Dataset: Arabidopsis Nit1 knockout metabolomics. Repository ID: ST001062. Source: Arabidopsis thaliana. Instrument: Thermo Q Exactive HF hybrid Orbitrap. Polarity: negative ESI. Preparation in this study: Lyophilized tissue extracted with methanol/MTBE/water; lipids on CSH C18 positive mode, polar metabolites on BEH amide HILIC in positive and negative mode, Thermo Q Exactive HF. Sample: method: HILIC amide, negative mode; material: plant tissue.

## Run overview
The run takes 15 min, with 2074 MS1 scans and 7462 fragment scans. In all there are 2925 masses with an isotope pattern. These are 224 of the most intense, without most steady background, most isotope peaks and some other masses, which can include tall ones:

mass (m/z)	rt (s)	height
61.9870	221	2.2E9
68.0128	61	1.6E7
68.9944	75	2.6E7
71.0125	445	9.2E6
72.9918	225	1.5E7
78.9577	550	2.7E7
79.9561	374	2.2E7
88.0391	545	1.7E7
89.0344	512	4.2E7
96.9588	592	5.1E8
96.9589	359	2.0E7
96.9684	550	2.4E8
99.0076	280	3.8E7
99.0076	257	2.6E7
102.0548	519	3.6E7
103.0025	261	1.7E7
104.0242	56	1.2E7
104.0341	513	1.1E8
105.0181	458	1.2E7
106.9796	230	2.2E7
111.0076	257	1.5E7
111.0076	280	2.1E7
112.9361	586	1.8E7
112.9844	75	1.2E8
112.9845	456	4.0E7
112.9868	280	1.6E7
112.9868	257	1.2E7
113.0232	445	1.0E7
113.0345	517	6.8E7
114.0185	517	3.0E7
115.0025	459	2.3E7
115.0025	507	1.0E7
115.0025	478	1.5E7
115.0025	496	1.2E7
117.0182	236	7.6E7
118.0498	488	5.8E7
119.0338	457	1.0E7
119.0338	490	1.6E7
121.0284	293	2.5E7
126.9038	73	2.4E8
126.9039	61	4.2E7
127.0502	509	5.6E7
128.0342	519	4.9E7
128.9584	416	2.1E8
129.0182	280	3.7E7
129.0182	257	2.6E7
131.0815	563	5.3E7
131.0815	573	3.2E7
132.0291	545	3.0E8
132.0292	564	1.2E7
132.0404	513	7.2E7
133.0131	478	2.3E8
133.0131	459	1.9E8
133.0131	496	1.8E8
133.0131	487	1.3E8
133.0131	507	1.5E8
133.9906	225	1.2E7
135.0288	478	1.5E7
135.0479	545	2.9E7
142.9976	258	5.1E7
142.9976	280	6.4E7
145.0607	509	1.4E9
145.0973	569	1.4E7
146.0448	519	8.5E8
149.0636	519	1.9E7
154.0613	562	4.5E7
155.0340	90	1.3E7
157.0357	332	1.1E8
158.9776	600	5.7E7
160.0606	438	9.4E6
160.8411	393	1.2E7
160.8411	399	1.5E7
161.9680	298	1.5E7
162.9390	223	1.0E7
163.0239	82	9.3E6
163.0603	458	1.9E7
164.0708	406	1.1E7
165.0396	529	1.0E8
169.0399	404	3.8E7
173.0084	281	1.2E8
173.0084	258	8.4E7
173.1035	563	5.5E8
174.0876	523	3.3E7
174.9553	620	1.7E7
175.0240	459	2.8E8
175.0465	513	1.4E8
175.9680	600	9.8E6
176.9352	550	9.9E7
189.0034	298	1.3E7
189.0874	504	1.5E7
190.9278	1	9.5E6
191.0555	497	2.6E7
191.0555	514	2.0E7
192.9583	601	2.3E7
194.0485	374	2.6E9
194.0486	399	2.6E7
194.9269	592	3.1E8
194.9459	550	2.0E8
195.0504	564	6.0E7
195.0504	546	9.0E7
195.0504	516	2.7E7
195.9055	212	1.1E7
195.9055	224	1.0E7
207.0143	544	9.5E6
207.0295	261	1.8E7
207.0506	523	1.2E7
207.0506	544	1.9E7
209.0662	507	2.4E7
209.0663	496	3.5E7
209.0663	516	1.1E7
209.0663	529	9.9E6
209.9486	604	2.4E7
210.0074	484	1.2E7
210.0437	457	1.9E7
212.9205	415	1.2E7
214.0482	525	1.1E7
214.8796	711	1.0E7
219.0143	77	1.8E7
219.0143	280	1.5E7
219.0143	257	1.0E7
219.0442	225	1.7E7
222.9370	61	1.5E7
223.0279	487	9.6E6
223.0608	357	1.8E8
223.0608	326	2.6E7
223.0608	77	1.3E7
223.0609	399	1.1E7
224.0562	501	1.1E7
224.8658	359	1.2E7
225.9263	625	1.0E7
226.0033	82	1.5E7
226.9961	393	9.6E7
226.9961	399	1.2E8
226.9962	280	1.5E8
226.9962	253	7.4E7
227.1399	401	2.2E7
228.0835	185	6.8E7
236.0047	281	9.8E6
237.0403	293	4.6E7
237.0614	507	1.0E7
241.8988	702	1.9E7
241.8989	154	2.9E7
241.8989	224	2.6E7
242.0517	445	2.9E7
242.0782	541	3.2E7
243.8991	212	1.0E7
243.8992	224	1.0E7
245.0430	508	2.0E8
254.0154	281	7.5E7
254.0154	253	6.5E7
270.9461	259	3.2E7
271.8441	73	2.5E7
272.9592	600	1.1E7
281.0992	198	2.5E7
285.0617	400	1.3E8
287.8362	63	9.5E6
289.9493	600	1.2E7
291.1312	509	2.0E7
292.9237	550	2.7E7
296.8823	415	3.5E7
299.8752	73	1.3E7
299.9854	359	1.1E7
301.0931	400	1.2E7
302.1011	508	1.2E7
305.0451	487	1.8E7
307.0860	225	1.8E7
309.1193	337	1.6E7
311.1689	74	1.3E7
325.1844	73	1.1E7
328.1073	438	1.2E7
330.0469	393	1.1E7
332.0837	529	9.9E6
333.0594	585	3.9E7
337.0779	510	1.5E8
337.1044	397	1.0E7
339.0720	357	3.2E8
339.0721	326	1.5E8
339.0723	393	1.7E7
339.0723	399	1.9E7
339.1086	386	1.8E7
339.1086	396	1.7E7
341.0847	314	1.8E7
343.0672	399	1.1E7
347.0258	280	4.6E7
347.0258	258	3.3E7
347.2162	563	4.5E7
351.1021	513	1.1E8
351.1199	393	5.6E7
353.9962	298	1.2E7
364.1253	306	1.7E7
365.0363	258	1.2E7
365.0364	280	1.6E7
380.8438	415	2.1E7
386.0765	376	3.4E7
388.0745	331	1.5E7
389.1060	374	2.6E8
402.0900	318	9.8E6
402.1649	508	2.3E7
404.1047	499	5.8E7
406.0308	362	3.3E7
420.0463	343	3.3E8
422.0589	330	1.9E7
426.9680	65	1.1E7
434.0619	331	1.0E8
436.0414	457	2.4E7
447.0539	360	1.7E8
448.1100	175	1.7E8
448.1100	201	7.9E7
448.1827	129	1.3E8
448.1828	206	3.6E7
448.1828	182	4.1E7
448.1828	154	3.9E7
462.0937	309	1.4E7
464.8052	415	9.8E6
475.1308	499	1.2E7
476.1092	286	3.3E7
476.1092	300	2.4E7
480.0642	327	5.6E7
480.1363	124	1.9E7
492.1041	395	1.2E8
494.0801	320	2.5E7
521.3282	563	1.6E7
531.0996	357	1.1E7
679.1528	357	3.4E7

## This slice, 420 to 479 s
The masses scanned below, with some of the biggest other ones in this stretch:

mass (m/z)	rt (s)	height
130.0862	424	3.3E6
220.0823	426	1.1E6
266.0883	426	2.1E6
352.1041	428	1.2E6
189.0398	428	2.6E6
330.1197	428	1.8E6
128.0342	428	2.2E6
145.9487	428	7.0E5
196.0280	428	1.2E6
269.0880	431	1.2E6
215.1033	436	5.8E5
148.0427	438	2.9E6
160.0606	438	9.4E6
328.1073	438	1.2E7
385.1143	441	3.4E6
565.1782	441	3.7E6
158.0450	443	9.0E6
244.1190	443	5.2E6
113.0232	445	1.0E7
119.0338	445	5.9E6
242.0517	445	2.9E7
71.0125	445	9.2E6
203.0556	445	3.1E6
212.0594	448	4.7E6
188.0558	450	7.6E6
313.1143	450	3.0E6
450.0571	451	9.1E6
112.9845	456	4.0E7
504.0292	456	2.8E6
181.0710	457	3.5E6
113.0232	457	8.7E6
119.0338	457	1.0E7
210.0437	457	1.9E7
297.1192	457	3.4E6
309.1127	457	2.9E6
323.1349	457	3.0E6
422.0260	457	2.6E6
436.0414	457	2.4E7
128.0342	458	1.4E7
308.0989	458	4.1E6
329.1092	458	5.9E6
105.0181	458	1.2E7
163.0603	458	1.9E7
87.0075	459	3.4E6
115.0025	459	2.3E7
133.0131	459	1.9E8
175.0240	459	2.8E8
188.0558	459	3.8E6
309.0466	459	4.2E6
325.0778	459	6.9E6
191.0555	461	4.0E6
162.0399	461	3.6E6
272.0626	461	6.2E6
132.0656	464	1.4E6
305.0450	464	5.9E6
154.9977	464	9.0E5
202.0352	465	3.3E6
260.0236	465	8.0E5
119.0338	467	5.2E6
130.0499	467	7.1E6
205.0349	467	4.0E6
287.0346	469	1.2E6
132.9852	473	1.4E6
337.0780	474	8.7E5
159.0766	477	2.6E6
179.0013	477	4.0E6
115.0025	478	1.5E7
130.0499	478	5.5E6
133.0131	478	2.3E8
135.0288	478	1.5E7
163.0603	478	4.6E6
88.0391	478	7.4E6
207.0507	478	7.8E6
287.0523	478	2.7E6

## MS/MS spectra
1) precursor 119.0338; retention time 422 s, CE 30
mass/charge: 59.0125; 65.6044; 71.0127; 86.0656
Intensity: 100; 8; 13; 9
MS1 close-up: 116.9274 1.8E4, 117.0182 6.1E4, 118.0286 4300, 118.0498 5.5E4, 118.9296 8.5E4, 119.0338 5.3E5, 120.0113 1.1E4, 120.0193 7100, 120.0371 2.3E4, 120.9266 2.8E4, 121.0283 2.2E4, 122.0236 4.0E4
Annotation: Best ion formula, uncertain: C4H7O4-. This scan alone may not settle the call. Confidence 0.90.
Peak formulas, by exact mass:
  71.0127 C3H3O2- loss of CH4O2
  59.0125 C2H3O2- loss of C2H4O2

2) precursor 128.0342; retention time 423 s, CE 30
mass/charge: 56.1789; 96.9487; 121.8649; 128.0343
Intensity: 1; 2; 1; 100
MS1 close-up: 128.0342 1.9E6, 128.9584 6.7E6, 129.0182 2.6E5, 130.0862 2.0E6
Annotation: Best ion formula, uncertain: C5H6NO3-. This scan alone may not settle the call.

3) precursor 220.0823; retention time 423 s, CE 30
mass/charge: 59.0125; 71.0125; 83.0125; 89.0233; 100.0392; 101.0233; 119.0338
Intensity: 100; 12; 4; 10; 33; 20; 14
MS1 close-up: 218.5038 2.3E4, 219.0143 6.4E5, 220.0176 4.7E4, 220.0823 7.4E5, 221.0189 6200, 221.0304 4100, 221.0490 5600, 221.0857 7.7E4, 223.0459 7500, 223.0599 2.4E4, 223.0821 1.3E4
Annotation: [M-H]- of N-acetylglucosamine (C8H15NO6); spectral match. CC(O)=NC1C(O)OC(CO)C(O)C1O The spectrum does not separate it from N-Acetyl-D-Mannosamine (CC(=O)NC(C=O)C(O)C(O)C(O)CO).
Peak formulas, by exact mass:
  119.0338 C4H7O4-
  101.0233 C4H5O3-
  100.0392 C4H6NO2-
  89.0233 C3H5O3-
  83.0125 C4H3O2-
  71.0125 C3H3O2-
  59.0125 C2H3O2-

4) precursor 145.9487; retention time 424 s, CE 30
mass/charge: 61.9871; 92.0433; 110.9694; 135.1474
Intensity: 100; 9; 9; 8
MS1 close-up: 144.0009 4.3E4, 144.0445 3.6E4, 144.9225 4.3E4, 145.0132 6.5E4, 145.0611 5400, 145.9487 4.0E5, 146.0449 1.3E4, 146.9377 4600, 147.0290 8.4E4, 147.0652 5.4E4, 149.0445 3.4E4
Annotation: Reads as inorganic or metal-containing ion. Confidence 0.65.

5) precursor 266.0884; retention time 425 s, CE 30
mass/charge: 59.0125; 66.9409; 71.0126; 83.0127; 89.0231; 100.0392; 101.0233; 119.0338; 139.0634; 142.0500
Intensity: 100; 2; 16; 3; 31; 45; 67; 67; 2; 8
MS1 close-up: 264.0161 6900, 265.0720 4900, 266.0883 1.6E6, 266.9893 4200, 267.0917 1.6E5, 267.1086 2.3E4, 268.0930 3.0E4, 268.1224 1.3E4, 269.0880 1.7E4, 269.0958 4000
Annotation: Elutes with scan 3, and together they fit one molecule, C8H15NO6, as [M-H]- there and [M+HCOO]- here. Neutral formula C8H15NO6 ([M+HCOO]-); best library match N-acetylglucosamine, SMILES CC(O)=NC1C(O)OC(CO)C(O)C1O. Ambiguous: N-Acetyl-D-Mannosamine (CC(=O)NC(C=O)C(O)C(O)C(O)CO) fits too.
Peak formulas, by exact mass:
  142.0500 C6H8NO3-
  119.0338 C4H7O4-
  101.0233 C4H5O3-
  100.0392 C4H6NO2-
  89.0231 C3H5O3-
  83.0127 C4H3O2-
  71.0126 C3H3O2-
  59.0125 C2H3O2-

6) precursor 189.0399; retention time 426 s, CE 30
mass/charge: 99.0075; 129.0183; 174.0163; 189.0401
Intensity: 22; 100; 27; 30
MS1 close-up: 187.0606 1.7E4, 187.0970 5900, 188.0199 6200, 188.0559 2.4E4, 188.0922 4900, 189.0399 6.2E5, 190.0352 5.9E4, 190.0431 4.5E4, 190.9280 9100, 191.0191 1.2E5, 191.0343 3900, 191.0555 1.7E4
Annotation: Ion formula C7H9O6-; adduct and structure open. Confidence 1.00.
Peak formulas, by exact mass:
  189.0401 precursor
  129.0183 C5H5O4- loss of C2H4O2
  99.0075 C4H3O3- loss of C3H6O3

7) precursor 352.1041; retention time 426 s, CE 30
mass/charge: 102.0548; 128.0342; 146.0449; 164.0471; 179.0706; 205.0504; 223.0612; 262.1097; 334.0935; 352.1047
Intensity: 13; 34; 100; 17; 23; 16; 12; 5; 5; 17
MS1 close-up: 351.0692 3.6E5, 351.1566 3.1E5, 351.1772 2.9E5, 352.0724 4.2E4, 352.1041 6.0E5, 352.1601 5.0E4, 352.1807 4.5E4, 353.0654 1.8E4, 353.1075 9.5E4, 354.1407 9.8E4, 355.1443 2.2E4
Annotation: C16H18NO8-; most likely C16H19NO8 as [M-H]-. No structure assigned. Confidence 1.00.
Peak formulas, by exact mass:
  352.1047 precursor
  205.0504 C11H9O4-
  179.0706 C10H11O3-
  146.0449 C5H8NO4-
  128.0342 C5H6NO3-
  102.0548 C4H8NO2-
Structure candidates for C16H19NO8 [M-H]-, most likely first:
  COc1cc(C=CC(=O)NC(CCC(=O)O)C(=O)O)cc(OC)c1O (in silico): 19%
  something else: 81%

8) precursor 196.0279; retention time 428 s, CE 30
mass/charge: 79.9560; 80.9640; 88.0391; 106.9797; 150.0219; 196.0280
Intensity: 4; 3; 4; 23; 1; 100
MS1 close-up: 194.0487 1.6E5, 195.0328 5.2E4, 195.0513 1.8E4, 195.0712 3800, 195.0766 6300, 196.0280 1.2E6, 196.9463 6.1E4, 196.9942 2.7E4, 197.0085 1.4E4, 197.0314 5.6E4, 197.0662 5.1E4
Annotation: Best ion formula, uncertain: C5H10NO5S-. Confidence 0.86.
Peak formulas, by exact mass:
  196.0280 precursor
  106.9797 C2H3O3S- loss of C3H7NO2
  88.0391 C3H6NO2-
  80.9640 HO3S-

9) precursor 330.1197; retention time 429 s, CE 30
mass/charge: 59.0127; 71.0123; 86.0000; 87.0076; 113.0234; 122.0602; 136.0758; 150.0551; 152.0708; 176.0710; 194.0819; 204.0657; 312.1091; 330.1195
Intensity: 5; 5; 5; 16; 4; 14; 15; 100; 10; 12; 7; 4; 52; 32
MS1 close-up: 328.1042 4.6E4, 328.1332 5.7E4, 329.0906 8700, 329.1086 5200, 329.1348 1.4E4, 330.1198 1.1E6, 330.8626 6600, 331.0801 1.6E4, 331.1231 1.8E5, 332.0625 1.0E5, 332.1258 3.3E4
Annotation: C14H20NO8-; most likely C14H21NO8 as [M-H]-. No structure assigned. Confidence 1.00. Likely class: Pyridines and derivatives.
Peak formulas, by exact mass:
  330.1195 precursor
  204.0657 C11H10NO3-
  194.0819 C10H12NO3-
  176.0710 C10H10NO2-
  152.0708 C8H10NO2-
  150.0551 C8H8NO2-
  136.0758 C8H10NO-
  122.0602 C7H8NO-
  113.0234 C5H5O3-
  87.0076 C3H3O3-
  71.0123 C3H3O2-
  59.0127 C2H3O2-
Structure candidates for C14H21NO8 [M-H]-, most likely first:
  Pyridoxine + O-Hex, Cc1ncc(COC2OC(CO)C(O)C(O)C2O)c(CO)c1O: 26%
  Cc1ncc(COC2(CO)OC(CO)C(O)C2O)c(CO)c1O: 12%
  Cc1ncc(COCC2OC(O)C(O)C(O)C2O)c(CO)c1O: 7%
  something else: 55%

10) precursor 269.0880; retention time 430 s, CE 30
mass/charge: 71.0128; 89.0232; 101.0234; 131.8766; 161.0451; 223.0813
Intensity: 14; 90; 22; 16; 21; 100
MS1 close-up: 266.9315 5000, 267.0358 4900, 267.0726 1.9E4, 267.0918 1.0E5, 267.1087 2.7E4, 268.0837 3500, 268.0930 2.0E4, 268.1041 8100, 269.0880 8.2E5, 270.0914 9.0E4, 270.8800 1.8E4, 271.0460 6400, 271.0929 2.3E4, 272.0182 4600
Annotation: Ion formula C9H17O9-; adduct and structure open. Confidence 1.00.
Peak formulas, by exact mass:
  223.0813 C8H15O7- loss of CH2O2
  161.0451 C6H9O5-
  101.0234 C4H5O3-
  89.0232 C3H5O3-
  71.0128 C3H3O2-

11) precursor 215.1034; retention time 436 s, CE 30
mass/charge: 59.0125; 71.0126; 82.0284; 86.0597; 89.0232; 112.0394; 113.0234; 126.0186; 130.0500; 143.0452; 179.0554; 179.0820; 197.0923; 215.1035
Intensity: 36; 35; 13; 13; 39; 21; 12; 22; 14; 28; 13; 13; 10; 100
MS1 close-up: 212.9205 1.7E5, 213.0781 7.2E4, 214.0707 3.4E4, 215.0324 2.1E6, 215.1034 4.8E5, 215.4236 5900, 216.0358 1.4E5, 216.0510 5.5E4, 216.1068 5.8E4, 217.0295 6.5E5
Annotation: Best ion formula, uncertain: C9H15N2O4-. Confidence 0.80. The spectrum may be mixed.
Peak formulas, by exact mass:
  215.1035 precursor
  197.0923 C9H13N2O3- loss of H2O
  179.0820 C9H11N2O2- loss of 2 H2O
  143.0452 C5H7N2O3- loss of C4H8O
  130.0500 C5H8NO3- loss of C4H7NO
  126.0186 C5H4NO3- loss of C4H11NO
  113.0234 C5H5O3-
  112.0394 C5H6NO2-
  89.0232 C3H5O3-
  86.0597 C4H8NO-
  82.0284 C4H4NO-
  71.0126 C3H3O2-
  59.0125 C2H3O2-

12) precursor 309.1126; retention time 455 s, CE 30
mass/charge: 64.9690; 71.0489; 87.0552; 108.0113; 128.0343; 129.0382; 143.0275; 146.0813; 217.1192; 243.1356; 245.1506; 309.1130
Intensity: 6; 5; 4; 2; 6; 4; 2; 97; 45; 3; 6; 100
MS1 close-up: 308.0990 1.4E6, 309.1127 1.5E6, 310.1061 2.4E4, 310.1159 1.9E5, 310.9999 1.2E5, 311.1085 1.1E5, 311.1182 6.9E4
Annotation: Ranked ion formulas (unconfirmed): C11H21N2O6S-, score 0.62. The first would be C11H22N2O6S as [M-H]-. Assuming C11H21N2O6S-: peaks explained: 245.1506 C11H21N2O4-, 217.1192 C9H17N2O4-, 146.0813 C6H12NO3-, 129.0382 C6H9OS-, 128.0343 C5H6NO3-, 71.0489 C4H7O-, 64.9690 HO2S-. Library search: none.

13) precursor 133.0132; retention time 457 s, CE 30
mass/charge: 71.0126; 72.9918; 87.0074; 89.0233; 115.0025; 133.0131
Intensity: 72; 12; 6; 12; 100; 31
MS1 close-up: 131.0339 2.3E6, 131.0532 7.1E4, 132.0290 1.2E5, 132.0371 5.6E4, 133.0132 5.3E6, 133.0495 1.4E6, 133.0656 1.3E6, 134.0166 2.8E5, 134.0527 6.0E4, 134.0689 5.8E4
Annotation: Malic acid, C4H6O5, [M-H]-, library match (level 2). SMILES O=C(O)CC(O)C(=O)O No standard was run, so an isomer is possible.
Peak formulas, by exact mass:
  133.0131 precursor
  115.0025 C4H3O4- loss of H2O
  89.0233 C3H5O3- loss of CO2
  87.0074 C3H3O3- loss of CH2O2
  72.9918 C2HO3- loss of C2H4O2
  71.0126 C3H3O2- loss of CH2O3

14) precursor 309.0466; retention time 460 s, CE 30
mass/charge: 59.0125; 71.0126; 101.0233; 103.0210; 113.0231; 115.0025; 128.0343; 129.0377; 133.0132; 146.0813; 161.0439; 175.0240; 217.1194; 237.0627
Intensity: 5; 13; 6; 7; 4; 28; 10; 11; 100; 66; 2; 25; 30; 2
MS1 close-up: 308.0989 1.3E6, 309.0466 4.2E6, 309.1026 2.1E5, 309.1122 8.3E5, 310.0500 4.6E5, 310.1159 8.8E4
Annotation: Best ion formula, uncertain: C10H13O11-. Confidence 0.66.
Peak formulas, by exact mass:
  175.0240 C6H7O6-
  133.0132 C4H5O5-
  115.0025 C4H3O4-
  113.0231 C5H5O3-
  101.0233 C4H5O3-
  71.0126 C3H3O2-
  59.0125 C2H3O2-

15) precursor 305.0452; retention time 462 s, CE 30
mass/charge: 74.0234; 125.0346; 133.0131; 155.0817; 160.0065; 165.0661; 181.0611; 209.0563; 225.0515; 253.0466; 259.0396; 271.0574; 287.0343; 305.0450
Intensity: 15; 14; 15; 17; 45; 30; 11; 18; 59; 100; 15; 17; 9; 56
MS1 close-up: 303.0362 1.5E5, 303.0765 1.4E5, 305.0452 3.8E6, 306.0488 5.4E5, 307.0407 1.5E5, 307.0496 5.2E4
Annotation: Best ion formula, uncertain: C10H13N2O7S-.

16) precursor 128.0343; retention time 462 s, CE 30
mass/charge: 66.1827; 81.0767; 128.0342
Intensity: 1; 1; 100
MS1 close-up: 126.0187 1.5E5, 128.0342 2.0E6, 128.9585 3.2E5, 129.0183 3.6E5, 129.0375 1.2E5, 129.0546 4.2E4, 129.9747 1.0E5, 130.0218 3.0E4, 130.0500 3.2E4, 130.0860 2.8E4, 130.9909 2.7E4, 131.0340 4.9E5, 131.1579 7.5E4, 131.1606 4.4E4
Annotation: Best ion formula, uncertain: C5H6NO3-. This scan alone may not settle the call.

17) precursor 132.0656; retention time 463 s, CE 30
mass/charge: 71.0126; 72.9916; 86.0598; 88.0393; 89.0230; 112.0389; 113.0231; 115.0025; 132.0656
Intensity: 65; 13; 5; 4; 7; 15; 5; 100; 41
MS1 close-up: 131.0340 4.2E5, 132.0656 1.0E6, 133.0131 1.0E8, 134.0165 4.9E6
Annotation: Best ion formula, uncertain: C5H10NO3-.

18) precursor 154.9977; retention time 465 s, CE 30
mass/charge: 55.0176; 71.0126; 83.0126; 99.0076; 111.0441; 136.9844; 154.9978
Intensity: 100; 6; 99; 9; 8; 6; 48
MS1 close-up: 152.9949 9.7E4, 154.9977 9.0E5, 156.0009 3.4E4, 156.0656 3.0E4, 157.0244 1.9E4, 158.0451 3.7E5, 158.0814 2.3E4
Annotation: Best ion formula, uncertain: C6H3O5-. This scan alone may not settle the call. Confidence 0.82.
Peak formulas, by exact mass:
  154.9978 precursor
  99.0076 C4H3O3- loss of C2O2
  83.0126 C4H3O2- loss of C2O3
  71.0126 C3H3O2- loss of C3O3
  55.0176 C3H3O- loss of C3O4

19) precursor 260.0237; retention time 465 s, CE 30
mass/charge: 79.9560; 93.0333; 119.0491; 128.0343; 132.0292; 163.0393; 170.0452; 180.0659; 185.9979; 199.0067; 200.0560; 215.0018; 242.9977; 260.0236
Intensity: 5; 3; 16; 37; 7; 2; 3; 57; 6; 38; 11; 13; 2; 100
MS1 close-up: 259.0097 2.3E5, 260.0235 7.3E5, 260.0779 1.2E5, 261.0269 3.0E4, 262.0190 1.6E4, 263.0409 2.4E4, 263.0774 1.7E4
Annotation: Tentatively tyrosine O-sulfate, NC(Cc1ccc(OS(=O)(=O)O)cc1)C(=O)O (C9H11NO6S, [M-H]-). Confidence 0.64.
Peak formulas, by exact mass:
  260.0236 precursor
  215.0018 C8H7O5S- loss of CH3NO
  200.0560 C8H10NO5- loss of COS
  199.0067 C8H7O4S- loss of CH3NO2
  180.0659 C9H10NO3- loss of SO3
  170.0452 C7H8NO4- loss of C2H2O2S
  132.0292 C4H6NO4-
  128.0343 C5H6NO3-
  119.0491 C8H7O-
  93.0333 C6H5O-
Structure candidates for C9H11NO6S [M-H]-, most likely first:
  tyrosine O-sulfate, NC(Cc1ccc(OS(=O)(=O)O)cc1)C(=O)O: 64%
  something else: 36%

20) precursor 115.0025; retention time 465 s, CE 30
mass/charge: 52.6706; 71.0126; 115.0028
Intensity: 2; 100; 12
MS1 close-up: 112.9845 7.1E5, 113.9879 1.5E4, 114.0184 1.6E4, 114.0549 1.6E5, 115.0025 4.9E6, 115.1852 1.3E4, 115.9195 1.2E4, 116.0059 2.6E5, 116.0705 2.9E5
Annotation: Comes out with scan 13, and together they fit one molecule, C4H6O5, as [M-H]- there and [M-H-H2O]- here. That would make the ion C4H3O4-.
Peak formulas, by exact mass:
  115.0028 precursor
  71.0126 C3H3O2- loss of CO2
Structure candidates for C4H4O4 [M-H]-, most likely first:
  Fumaric acid, O=C(O)C=CC(=O)O: 33%
  2-oxooxetane-3-carboxylic acid, O=C(O)C1COC1=O: 5%
  3-hydroxy-4-oxobut-2-enoic acid, O=CC(O)=CC(=O)O: 3%
  something else: 59%

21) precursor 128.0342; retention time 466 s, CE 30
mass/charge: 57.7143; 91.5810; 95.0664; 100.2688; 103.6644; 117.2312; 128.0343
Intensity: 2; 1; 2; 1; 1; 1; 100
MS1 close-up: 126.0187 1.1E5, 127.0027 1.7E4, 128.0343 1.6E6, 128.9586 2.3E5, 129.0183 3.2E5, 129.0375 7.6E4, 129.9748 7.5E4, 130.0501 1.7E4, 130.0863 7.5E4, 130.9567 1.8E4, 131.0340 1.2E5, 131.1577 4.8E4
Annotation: Ion formula C5H6NO3-; adduct and structure open. This scan alone may not settle the call.

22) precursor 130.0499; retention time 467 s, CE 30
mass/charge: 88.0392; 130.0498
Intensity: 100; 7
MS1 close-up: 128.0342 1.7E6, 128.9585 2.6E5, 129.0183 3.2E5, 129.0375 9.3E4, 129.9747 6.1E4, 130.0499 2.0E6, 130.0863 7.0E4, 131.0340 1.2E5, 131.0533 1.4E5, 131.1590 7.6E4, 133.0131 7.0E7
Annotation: Ion formula C5H8NO3-; adduct and structure open. This scan alone may not settle the call. Confidence 0.97.
Peak formulas, by exact mass:
  130.0498 precursor
  88.0392 C3H6NO2- loss of C2H2O

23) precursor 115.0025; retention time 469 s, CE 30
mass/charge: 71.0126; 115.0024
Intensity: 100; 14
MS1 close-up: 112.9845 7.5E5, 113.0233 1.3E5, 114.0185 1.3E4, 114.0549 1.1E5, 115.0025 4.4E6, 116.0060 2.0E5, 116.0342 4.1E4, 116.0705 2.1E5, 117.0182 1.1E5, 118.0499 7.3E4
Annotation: Appears at about the same time as scan 13, and the two masses fit one molecule, C4H6O5, as [M-H]- there and [M-H-H2O]- here. The ion is then C4H3O4-.
Peak formulas, by exact mass:
  115.0024 precursor
  71.0126 C3H3O2- loss of CO2
Structure candidates for C4H4O4 [M-H]-, most likely first:
  Fumaric acid, O=C(O)C=CC(=O)O: 33%
  3-hydroxy-4-oxobut-2-enoic acid, O=CC(O)=CC(=O)O: 3%
  2-methyl-3-oxooxirane-2-carboxylic acid, CC1(C(=O)O)OC1=O: 3%
  something else: 61%

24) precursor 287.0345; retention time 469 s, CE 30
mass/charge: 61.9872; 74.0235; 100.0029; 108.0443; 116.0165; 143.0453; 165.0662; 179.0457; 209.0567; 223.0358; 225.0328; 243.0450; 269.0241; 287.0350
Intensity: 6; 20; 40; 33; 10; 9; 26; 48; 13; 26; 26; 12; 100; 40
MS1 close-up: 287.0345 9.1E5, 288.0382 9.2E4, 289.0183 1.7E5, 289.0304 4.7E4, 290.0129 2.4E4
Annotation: Reads as metal adduct ion. Confidence 0.62.

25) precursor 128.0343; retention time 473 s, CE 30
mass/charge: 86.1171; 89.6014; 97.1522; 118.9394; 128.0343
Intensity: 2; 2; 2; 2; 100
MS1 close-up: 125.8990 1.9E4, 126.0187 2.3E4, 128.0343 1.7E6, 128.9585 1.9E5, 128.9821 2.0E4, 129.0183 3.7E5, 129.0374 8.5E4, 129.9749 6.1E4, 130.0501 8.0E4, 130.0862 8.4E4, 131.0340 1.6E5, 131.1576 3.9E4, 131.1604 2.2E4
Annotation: Best ion formula, uncertain: C5H6NO3-. This scan alone may not settle the call.

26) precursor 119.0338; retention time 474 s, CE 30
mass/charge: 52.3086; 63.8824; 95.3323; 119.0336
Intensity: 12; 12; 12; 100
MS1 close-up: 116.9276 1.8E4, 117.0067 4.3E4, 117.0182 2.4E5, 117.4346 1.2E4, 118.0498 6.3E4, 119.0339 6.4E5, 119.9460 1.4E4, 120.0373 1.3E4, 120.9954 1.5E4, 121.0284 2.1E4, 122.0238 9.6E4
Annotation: Ion formula C4H7O4-; adduct and structure open. This scan alone may not settle the call.

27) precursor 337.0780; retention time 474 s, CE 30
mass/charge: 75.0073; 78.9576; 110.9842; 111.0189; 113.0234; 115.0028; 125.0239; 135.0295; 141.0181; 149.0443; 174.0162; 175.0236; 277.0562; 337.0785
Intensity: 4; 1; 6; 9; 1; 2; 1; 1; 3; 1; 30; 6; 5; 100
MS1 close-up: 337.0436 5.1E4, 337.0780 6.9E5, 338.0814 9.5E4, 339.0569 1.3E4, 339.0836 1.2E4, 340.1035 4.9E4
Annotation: Losses from the precursor: C2H4O2 to 277.0562, C6H10O5 to 175.0236. Low-mass fragments fit 115.0028 C4H3O4-, 75.0073 C2H3O3-. Ranked ion formulas (unconfirmed): C11H18N2O8P-, score 0.35. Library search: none.

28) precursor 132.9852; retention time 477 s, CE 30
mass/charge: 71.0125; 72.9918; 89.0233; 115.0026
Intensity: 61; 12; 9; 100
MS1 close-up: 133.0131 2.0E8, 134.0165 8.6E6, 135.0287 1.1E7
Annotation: No confident formula. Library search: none. The spectrum may be mixed.

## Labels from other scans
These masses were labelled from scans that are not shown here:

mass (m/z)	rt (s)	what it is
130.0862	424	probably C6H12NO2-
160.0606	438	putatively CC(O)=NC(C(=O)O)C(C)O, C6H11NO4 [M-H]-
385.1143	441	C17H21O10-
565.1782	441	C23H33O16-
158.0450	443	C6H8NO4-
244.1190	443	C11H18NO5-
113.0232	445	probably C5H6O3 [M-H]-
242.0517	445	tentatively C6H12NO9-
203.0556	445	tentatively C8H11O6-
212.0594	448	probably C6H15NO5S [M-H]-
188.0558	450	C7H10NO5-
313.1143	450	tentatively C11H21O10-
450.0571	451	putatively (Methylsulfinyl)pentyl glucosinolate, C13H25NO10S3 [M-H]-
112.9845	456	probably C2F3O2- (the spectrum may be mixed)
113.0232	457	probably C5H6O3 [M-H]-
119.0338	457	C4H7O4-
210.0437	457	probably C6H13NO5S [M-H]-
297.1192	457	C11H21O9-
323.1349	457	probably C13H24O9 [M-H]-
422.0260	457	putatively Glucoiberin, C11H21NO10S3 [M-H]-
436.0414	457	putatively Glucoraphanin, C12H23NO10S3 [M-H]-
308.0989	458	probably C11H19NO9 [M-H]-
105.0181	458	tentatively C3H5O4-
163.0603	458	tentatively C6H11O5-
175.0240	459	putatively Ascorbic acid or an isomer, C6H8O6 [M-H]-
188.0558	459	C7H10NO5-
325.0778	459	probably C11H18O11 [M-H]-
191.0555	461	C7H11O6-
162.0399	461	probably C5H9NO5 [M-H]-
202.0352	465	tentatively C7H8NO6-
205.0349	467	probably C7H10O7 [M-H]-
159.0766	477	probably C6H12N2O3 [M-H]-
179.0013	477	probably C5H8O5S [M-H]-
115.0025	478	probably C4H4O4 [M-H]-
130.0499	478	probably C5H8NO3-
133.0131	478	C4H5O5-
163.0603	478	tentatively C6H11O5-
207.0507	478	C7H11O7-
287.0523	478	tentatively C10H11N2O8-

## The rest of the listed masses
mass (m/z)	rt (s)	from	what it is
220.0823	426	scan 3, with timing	probably [M-H]- of the molecule that gives 266.0883 (putatively N-acetylglucosamine or an isomer)
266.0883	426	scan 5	putatively N-acetylglucosamine or an isomer, C8H15NO6 [M+HCOO]-
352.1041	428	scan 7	probably C16H19NO8 [M-H]-
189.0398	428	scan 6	C7H9O6-
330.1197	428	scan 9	probably C14H21NO8 [M-H]-
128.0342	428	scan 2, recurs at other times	tentatively C5H6NO3- (perhaps background, or a peak's tail)
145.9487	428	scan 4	probably an inorganic or metal-containing ion
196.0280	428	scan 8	tentatively C5H10NO5S-
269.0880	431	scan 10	C9H17O9-
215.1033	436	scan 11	tentatively C9H15N2O4- (the spectrum may be mixed)
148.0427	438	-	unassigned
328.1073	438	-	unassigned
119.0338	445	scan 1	tentatively C4H7O4-
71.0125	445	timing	probably an in-source fragment of the molecule that gives 119.0338 (tentatively C4H7O4-)
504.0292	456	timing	probably [M-H+HCOONa]- of the molecule that gives 436.0414 (putatively Glucoraphanin)
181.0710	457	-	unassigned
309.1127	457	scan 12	unassigned
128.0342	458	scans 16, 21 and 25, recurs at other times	tentatively C5H6NO3- (perhaps background, or a peak's tail)
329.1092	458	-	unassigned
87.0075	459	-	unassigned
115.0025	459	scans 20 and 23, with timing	probably [M-H-H2O]- of the molecule that gives 133.0131 (putatively Malic acid)
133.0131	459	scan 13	putatively Malic acid, C4H6O5 [M-H]-
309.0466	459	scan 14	tentatively C10H13O11-
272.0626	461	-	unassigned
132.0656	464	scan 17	tentatively C5H10NO3-
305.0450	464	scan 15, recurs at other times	tentatively C10H13N2O7S- (perhaps background, or a peak's tail)
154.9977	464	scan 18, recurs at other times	tentatively C6H3O5- (perhaps background, or a peak's tail)
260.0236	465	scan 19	tentatively tyrosine O-sulfate, C9H11NO6S [M-H]-
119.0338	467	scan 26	probably C4H7O4-
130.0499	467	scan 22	probably C5H8NO3-
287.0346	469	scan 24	probably a metal adduct ion
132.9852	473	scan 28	unassigned
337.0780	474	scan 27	unassigned
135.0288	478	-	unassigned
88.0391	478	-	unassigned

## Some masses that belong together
- At 426 s, 2 masses probably come from one molecule, putatively N-acetylglucosamine or an isomer (C8H15NO6): 266.0883 [M+HCOO]- and 220.0823 [M-H]-.
- At 457 s, 2 masses probably come from one molecule, putatively Glucoraphanin (C12H23NO10S3): 436.0414 [M-H]- and 504.0292 [M-H+HCOONa]-.
- At 459 s, 2 masses probably come from one molecule, putatively Malic acid (C4H6O5): 133.0131 [M-H]- and 115.0025 [M-H-H2O]-.